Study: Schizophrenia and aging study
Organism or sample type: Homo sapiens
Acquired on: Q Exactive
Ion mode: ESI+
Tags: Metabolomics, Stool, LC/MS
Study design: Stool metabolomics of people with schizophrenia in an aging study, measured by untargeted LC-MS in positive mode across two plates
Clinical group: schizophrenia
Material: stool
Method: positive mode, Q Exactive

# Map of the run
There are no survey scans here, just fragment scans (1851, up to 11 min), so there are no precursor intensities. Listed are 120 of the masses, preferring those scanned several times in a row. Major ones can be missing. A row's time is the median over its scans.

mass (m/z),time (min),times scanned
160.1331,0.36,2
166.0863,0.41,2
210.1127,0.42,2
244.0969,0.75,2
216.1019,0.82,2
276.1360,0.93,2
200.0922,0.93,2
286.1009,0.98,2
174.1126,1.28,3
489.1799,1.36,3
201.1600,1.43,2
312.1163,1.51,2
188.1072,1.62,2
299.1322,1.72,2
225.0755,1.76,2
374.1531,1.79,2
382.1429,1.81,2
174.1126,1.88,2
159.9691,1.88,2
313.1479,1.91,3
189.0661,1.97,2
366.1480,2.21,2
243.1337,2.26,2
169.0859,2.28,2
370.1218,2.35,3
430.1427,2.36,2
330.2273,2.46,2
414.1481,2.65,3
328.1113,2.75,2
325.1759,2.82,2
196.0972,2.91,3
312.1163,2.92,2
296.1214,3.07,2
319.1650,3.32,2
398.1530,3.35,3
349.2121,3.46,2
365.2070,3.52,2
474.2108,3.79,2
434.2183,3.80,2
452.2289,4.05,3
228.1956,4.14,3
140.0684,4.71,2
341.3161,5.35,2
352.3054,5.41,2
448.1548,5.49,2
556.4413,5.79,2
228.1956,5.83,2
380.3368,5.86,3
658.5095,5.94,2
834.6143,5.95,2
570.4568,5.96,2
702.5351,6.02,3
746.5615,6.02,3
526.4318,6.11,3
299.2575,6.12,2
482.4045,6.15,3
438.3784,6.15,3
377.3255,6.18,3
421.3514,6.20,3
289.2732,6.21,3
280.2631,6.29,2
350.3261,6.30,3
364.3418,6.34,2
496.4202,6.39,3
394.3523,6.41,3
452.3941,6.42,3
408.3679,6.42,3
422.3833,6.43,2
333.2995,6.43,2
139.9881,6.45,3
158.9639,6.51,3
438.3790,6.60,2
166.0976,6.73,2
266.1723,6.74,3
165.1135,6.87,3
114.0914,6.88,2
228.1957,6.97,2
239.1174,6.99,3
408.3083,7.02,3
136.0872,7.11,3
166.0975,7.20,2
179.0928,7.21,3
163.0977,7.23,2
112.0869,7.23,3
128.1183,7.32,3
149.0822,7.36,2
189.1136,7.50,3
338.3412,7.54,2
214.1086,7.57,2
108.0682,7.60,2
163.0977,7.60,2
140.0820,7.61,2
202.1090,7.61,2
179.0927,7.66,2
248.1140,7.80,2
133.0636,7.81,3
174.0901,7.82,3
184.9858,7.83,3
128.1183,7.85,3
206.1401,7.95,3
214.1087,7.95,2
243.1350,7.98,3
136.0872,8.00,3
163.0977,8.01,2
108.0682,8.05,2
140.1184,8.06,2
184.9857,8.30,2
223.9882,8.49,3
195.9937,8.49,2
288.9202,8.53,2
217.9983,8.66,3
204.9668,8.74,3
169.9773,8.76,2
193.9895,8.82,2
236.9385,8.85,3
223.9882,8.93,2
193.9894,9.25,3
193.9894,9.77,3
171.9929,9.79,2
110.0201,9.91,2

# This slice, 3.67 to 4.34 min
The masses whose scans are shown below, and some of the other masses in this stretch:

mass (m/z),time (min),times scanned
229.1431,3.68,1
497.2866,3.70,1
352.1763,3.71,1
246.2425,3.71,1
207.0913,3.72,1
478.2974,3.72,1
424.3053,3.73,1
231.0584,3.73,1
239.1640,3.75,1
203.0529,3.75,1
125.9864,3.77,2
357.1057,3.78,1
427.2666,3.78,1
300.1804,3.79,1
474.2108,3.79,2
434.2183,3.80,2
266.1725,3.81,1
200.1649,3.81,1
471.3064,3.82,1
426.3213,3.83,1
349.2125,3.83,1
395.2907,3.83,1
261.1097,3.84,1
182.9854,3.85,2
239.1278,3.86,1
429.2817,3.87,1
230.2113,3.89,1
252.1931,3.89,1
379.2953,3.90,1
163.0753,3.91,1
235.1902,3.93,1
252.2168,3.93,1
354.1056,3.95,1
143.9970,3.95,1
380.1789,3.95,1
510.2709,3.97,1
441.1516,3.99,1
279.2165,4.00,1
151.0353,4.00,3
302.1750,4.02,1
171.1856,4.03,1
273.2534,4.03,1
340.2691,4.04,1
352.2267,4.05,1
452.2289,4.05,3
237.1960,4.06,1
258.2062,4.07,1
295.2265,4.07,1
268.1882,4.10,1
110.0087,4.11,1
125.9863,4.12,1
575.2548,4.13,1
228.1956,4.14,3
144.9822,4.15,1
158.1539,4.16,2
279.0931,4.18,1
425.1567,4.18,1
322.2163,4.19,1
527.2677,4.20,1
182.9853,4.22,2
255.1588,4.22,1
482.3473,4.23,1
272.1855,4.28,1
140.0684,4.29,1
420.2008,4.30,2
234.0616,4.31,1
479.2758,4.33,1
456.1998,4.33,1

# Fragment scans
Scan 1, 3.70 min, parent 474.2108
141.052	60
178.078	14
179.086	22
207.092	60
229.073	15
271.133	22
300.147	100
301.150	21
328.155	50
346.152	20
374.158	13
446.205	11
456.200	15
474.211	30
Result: Neutral losses: H2O to 456.200. [M+Na]+ of C24H29N5O4, probably Valeryl-4-hydroxyvalsartan, CC(O)CCC(=O)N(Cc1ccc(-c2ccccc2-c2nn[nH]n2)cc1)C(C(=O)O)C(C)C. Estimated probability 0.73.
Candidates for C24H29N5O4 [M+Na]+, with the chance of each:
0.73 Valeryl-4-hydroxyvalsartan, CC(O)CCC(=O)N(Cc1ccc(-c2ccccc2-c2nn[nH]n2)cc1)C(C(=O)O)C(C)C
0.27 something else

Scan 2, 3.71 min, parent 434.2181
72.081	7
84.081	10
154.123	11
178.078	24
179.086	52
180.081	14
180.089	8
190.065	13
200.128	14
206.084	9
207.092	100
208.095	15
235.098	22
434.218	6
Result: Appears at about the same time as scan 1, and the two masses fit one molecule, C24H29N5O4, as [M+Na]+ there and [M+H-H2O]+ here. That would make the ion C24H28N5O3+.

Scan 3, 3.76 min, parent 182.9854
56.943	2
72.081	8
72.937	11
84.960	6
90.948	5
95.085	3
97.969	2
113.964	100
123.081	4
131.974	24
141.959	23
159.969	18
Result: Reads as inorganic or metal-containing ion. Estimated probability 0.80.

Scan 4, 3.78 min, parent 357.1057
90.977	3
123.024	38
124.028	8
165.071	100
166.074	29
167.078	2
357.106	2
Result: Formula candidates: C16H16F3N2O4+ 0.29. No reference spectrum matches.

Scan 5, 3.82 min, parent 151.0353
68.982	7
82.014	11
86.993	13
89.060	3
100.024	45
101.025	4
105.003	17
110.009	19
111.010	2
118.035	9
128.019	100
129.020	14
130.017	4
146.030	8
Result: Likely magnesium adduct ion: MgC5H7N2O2+. Estimated probability 0.79.

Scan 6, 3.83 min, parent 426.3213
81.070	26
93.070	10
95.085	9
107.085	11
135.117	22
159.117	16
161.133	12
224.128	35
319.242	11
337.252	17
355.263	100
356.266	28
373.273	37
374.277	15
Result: Peaks explained: 373.273 C24H37O3+, 355.263 C24H35O2+, 337.252 C24H33O+, 224.128 C12H18NO3+, 135.117 C10H15+, 81.070 C6H9+. Ion formula C24H44NO5+; adduct and structure open. Estimated probability 1.00. Class: Steroids and steroid derivatives.

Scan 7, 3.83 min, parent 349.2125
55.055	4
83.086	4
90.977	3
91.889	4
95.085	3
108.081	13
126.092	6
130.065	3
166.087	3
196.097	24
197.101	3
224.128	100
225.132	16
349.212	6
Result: Small ions: 126.092 C7H12NO+, 108.081 C7H10N+. Formula candidates: C19H29N2O4+ 0.30. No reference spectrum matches.

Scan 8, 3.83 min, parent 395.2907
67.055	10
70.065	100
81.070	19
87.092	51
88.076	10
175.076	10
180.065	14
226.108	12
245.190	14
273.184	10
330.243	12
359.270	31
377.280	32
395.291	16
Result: Likely formula C22H38N2O4 ([M+H]+, ion C22H39N2O4+). Estimated probability 0.80.

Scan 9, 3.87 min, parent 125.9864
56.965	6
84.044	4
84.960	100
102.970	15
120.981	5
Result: Likely calcium adduct ion: CaC3H4NO2+. Estimated probability 0.65.

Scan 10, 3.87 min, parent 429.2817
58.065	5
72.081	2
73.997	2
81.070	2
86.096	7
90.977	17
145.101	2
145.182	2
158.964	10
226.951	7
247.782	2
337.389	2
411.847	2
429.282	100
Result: Small ions: 145.101 C11H13+, 86.096 C5H12N+, 81.070 C6H9+, 72.081 C4H10N+, 58.065 C3H8N+. No formula scored well. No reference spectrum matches.

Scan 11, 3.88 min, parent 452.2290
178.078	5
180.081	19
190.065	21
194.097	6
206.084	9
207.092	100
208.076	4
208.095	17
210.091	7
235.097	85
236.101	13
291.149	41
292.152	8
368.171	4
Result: Fragment formulas: 291.149 C19H19N2O+, 210.091 C14H12NO+, 207.092 C14H11N2+, 194.097 C14H12N+, 190.065 C14H8N+, 180.081 C13H10N+. Likely formula C24H29N5O4 ([M+H]+, ion C24H30N5O4+). Estimated probability 1.00.

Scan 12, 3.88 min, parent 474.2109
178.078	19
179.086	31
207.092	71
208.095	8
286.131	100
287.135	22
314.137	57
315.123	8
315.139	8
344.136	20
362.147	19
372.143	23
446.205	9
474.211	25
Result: [M+Na]+ of C24H29N5O4, probably Valeryl-4-hydroxyvalsartan, CC(O)CCC(=O)N(Cc1ccc(-c2ccccc2-c2nn[nH]n2)cc1)C(C(=O)O)C(C)C. Estimated probability 0.71.
Candidates for C24H29N5O4 [M+Na]+, with the chance of each:
0.71 Valeryl-4-hydroxyvalsartan, CC(O)CCC(=O)N(Cc1ccc(-c2ccccc2-c2nn[nH]n2)cc1)C(C(=O)O)C(C)C
0.29 something else

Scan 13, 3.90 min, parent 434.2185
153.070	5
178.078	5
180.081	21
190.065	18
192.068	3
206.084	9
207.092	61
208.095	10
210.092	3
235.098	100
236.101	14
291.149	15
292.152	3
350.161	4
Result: Appears at about the same time as scan 1, and the two masses fit one molecule, C24H29N5O4, as [M+Na]+ there and [M+H-H2O]+ here. The ion is then C24H28N5O3+.

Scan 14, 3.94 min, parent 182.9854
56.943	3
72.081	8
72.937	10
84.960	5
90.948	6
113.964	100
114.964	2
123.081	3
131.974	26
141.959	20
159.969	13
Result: Reads as inorganic or metal-containing ion. Estimated probability 0.80.

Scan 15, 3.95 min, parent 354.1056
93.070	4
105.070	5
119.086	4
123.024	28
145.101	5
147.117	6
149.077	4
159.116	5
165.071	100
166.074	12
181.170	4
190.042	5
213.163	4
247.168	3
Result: [M]+ of C21H18ClFNO; best candidate, uncertain: O=C(CCC[n+]1ccc(-c2ccc(Cl)cc2)cc1)c1ccc(F)cc1. Estimated probability 0.55.
Candidates for C21H18ClFNO [M]+, with the chance of each:
0.55 O=C(CCC[n+]1ccc(-c2ccc(Cl)cc2)cc1)c1ccc(F)cc1
0.45 something else

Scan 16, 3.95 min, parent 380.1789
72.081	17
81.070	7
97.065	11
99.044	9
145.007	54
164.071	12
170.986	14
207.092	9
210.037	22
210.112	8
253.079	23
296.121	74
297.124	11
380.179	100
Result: Small ions: 99.044 C5H7O2+, 97.065 C6H9O+, 81.070 C6H9+, 72.081 C4H10N+. No formula scored well. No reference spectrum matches.

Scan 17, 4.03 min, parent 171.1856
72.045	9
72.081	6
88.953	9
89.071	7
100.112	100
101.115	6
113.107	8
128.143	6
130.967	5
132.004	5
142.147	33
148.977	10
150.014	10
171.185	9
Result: Likely formula C10H22N2 ([M+H]+, ion C10H23N2+). Estimated probability 0.87.
Candidates for C10H22N2 [M+H]+, with the chance of each:
0.17 N,N,N',N'-tetraethylethene-1,2-diamine, CCN(C=CN(CC)CC)CC
0.83 something else

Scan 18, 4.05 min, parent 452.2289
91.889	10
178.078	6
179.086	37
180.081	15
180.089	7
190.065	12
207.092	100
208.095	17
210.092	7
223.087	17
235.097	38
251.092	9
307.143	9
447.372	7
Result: Fragment formulas: 251.092 C14H11N4O+, 223.087 C14H11N2O+, 207.092 C14H11N2+, 190.065 C14H8N+, 180.081 C13H10N+, 179.086 C14H11+. [M+H]+ of C24H29N5O4, probably Valeryl-4-hydroxyvalsartan, CC(O)CCC(=O)N(Cc1ccc(-c2ccccc2-c2nn[nH]n2)cc1)C(C(=O)O)C(C)C. Estimated probability 0.86.
Candidates for C24H29N5O4 [M+H]+, with the chance of each:
0.86 Valeryl-4-hydroxyvalsartan, CC(O)CCC(=O)N(Cc1ccc(-c2ccccc2-c2nn[nH]n2)cc1)C(C(=O)O)C(C)C
0.14 something else

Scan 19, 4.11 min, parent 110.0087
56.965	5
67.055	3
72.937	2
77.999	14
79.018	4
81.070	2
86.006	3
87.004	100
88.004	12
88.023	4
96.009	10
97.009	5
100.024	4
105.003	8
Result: Likely magnesium adduct ion: MgC3H4NO2+. Estimated probability 0.94.

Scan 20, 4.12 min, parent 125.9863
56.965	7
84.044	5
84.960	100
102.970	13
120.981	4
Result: Likely calcium adduct ion: CaC3H4NO2+. Estimated probability 0.65.

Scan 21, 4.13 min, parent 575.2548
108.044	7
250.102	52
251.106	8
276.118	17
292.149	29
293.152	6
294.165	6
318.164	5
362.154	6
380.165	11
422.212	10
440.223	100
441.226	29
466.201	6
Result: Assigned ions: 294.165 C20H21FN+, 292.149 C20H19FN+, 276.118 C19H15FN+, 250.102 C17H13FN+. Tentative: para-Hydroxyatorvastatin (C33H35FN2O6, [M+H]+), CC(C)c1c(C(=O)Nc2ccc(O)cc2)c(-c2ccccc2)c(-c2ccc(F)cc2)n1CCC(O)CC(O)CC(=O)O, or a close isomer. The spectrum does not separate it from ortho-Hydroxyatorvastatin (CC(C)c1c(C(=O)Nc2ccccc2O)c(-c2ccccc2)c(-c2ccc(F)cc2)n1CCC(O)CC(O)CC(=O)O).

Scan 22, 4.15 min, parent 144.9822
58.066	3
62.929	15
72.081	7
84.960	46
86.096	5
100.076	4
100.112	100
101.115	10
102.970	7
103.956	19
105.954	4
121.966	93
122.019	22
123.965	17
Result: Reads as inorganic or metal-containing ion. Estimated probability 0.80.

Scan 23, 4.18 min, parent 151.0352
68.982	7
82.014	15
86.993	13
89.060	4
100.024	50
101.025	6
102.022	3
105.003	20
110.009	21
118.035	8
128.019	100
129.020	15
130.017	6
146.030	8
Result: Likely magnesium adduct ion: MgC5H7N2O2+. Estimated probability 0.79.

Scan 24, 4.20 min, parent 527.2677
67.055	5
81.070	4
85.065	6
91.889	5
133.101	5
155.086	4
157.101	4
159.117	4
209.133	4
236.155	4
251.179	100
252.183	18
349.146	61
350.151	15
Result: Small ions: 85.065 C5H9O+, 67.055 C5H7+. No formula scored well. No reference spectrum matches.

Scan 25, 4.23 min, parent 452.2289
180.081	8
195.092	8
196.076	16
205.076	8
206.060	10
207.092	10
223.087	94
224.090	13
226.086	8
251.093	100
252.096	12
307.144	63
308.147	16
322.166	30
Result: Fragments: 251.093 C14H11N4O+, 223.087 C14H11N2O+. Likely formula C24H29N5O4 ([M+H]+, ion C24H30N5O4+). Estimated probability 0.97.
Candidates for C24H29N5O4 [M+H]+, with the chance of each:
0.09 CCCCC(=O)N(Cc1ccc(-c2ccccc2-c2nn[nH]n2)c(O)c1)C(C(=O)O)C(C)C (in silico)
0.04 Valeryl-4-hydroxyvalsartan, CC(O)CCC(=O)N(Cc1ccc(-c2ccccc2-c2nn[nH]n2)cc1)C(C(=O)O)C(C)C
0.87 something else

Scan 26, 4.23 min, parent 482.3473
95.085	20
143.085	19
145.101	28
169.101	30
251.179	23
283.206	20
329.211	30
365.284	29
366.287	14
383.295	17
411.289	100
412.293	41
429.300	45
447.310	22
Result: Peaks explained: 429.300 C27H41O4+, 411.289 C27H39O3+, 365.284 C26H37O+, 169.101 C13H13+. Likely formula C27H44O6 ([M+NH4]+, ion C27H48NO6+). Estimated probability 0.93.
Candidates for C27H44O6 [M+NH4]+, with the chance of each:
0.15 Ecdysone, CC(C(O)CCC(C)(C)O)C1CCC2(O)C3=CC(=O)C4CC(O)C(O)CC4(C)C3CCC12C
0.08 Ponasterone A, CC(C)CCC(O)C(C)(O)C1CCC2(O)C3=CC(=O)C4CC(O)C(O)CC4(C)C3CCC12C
0.03 CC(=CCCC(C)C1CCC2C3C(O)CC4CC(O)CC(O)C4(C)C3CC(O)C12C)C(=O)O
0.74 something else

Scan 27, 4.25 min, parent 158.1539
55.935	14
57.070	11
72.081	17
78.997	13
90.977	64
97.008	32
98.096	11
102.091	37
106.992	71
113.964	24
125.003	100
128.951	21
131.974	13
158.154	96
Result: Neutral losses: C4H8 to 102.091. Ion formula C9H20NO+; adduct and structure open. Much of the strong signal is not assigned to this ion.

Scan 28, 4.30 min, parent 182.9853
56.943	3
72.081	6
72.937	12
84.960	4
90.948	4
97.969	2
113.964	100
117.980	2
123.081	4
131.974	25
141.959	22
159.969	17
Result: Reads as inorganic or metal-containing ion. Estimated probability 0.80.

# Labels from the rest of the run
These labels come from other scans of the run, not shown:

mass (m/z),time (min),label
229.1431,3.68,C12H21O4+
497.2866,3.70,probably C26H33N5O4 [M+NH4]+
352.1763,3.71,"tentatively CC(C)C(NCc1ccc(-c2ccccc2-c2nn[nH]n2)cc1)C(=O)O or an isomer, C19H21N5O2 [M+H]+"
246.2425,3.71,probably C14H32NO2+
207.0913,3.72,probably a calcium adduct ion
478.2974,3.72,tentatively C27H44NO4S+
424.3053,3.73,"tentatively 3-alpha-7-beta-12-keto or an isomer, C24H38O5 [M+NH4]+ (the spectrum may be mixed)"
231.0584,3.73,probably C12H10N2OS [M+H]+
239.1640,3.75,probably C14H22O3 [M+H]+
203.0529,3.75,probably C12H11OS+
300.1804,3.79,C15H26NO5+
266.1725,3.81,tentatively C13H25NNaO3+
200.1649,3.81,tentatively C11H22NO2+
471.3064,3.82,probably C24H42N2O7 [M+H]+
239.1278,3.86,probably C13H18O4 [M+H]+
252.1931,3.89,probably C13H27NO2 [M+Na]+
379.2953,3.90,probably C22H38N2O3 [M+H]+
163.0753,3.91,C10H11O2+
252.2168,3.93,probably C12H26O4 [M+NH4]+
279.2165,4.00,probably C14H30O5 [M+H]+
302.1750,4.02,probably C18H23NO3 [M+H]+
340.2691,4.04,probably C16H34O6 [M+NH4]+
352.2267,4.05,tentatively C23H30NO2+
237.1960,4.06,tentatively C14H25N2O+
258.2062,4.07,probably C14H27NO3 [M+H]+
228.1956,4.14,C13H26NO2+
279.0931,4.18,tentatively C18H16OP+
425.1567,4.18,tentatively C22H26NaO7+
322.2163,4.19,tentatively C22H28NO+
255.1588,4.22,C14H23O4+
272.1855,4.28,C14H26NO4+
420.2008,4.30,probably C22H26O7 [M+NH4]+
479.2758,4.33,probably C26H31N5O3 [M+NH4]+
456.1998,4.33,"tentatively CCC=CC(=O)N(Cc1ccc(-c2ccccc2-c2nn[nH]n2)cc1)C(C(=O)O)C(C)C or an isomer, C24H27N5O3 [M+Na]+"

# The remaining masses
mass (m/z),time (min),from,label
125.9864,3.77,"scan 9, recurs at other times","probably a calcium adduct ion (perhaps background, or a peak's tail)"
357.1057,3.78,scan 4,unlabelled
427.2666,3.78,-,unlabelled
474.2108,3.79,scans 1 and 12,"likely Valeryl-4-hydroxyvalsartan, C24H29N5O4 [M+Na]+"
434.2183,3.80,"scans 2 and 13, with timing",probably [M+H-H2O]+ of the molecule that gives 474.2108 (likely Valeryl-4-hydroxyvalsartan)
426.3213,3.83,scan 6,C24H44NO5+
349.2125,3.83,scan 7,unlabelled
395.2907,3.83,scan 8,probably C22H38N2O4 [M+H]+
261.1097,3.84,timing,probably [M+Na]+ of the molecule that gives 239.1278 (C13H18O4)
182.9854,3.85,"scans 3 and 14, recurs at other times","probably an inorganic or metal-containing ion (perhaps background, or a peak's tail)"
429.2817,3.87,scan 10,unlabelled
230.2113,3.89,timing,probably [M+H]+ of the molecule that gives 252.1931 (C13H27NO2)
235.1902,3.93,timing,probably [M+H]+ of the molecule that gives 252.2168 (C12H26O4)
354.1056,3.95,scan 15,"tentatively O=C(CCC[n+]1ccc(-c2ccc(Cl)cc2)cc1)c1ccc(F)cc1, C21H18ClFNO [M]+"
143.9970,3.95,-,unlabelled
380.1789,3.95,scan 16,unlabelled
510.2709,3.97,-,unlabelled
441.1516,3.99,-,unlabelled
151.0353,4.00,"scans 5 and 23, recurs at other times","probably a magnesium adduct ion (perhaps background, or a peak's tail)"
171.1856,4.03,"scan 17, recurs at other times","probably C10H22N2 [M+H]+ (perhaps background, or a peak's tail)"
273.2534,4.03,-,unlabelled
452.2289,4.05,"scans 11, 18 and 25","likely Valeryl-4-hydroxyvalsartan, C24H29N5O4 [M+H]+"
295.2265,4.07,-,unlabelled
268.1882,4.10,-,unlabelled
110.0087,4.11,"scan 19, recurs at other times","probably a magnesium adduct ion (perhaps background, or a peak's tail)"
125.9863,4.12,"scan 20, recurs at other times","probably a calcium adduct ion (perhaps background, or a peak's tail)"
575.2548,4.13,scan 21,"tentatively para-Hydroxyatorvastatin or an isomer, C33H35FN2O6 [M+H]+"
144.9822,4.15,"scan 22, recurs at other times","probably an inorganic or metal-containing ion (perhaps background, or a peak's tail)"
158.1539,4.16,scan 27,probably C9H20NO+ (the spectrum may be mixed)
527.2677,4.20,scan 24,unlabelled
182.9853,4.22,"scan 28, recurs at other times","probably an inorganic or metal-containing ion (perhaps background, or a peak's tail)"
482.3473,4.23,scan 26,probably C27H44O6 [M+NH4]+
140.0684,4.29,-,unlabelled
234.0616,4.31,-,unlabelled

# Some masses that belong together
- At 3.79 min, 2 masses probably come from one molecule, likely Valeryl-4-hydroxyvalsartan (C24H29N5O4): 474.2108 [M+Na]+ and 434.2183 [M+H-H2O]+.
- At 3.86 min, 2 masses probably come from one molecule, C13H18O4: 239.1278 [M+H]+ and 261.1097 [M+Na]+.
- At 3.89 min, 2 masses probably come from one molecule, C13H27NO2: 252.1931 [M+Na]+ and 230.2113 [M+H]+.
- At 3.93 min, 2 masses probably come from one molecule, C12H26O4: 252.2168 [M+NH4]+ and 235.1902 [M+H]+.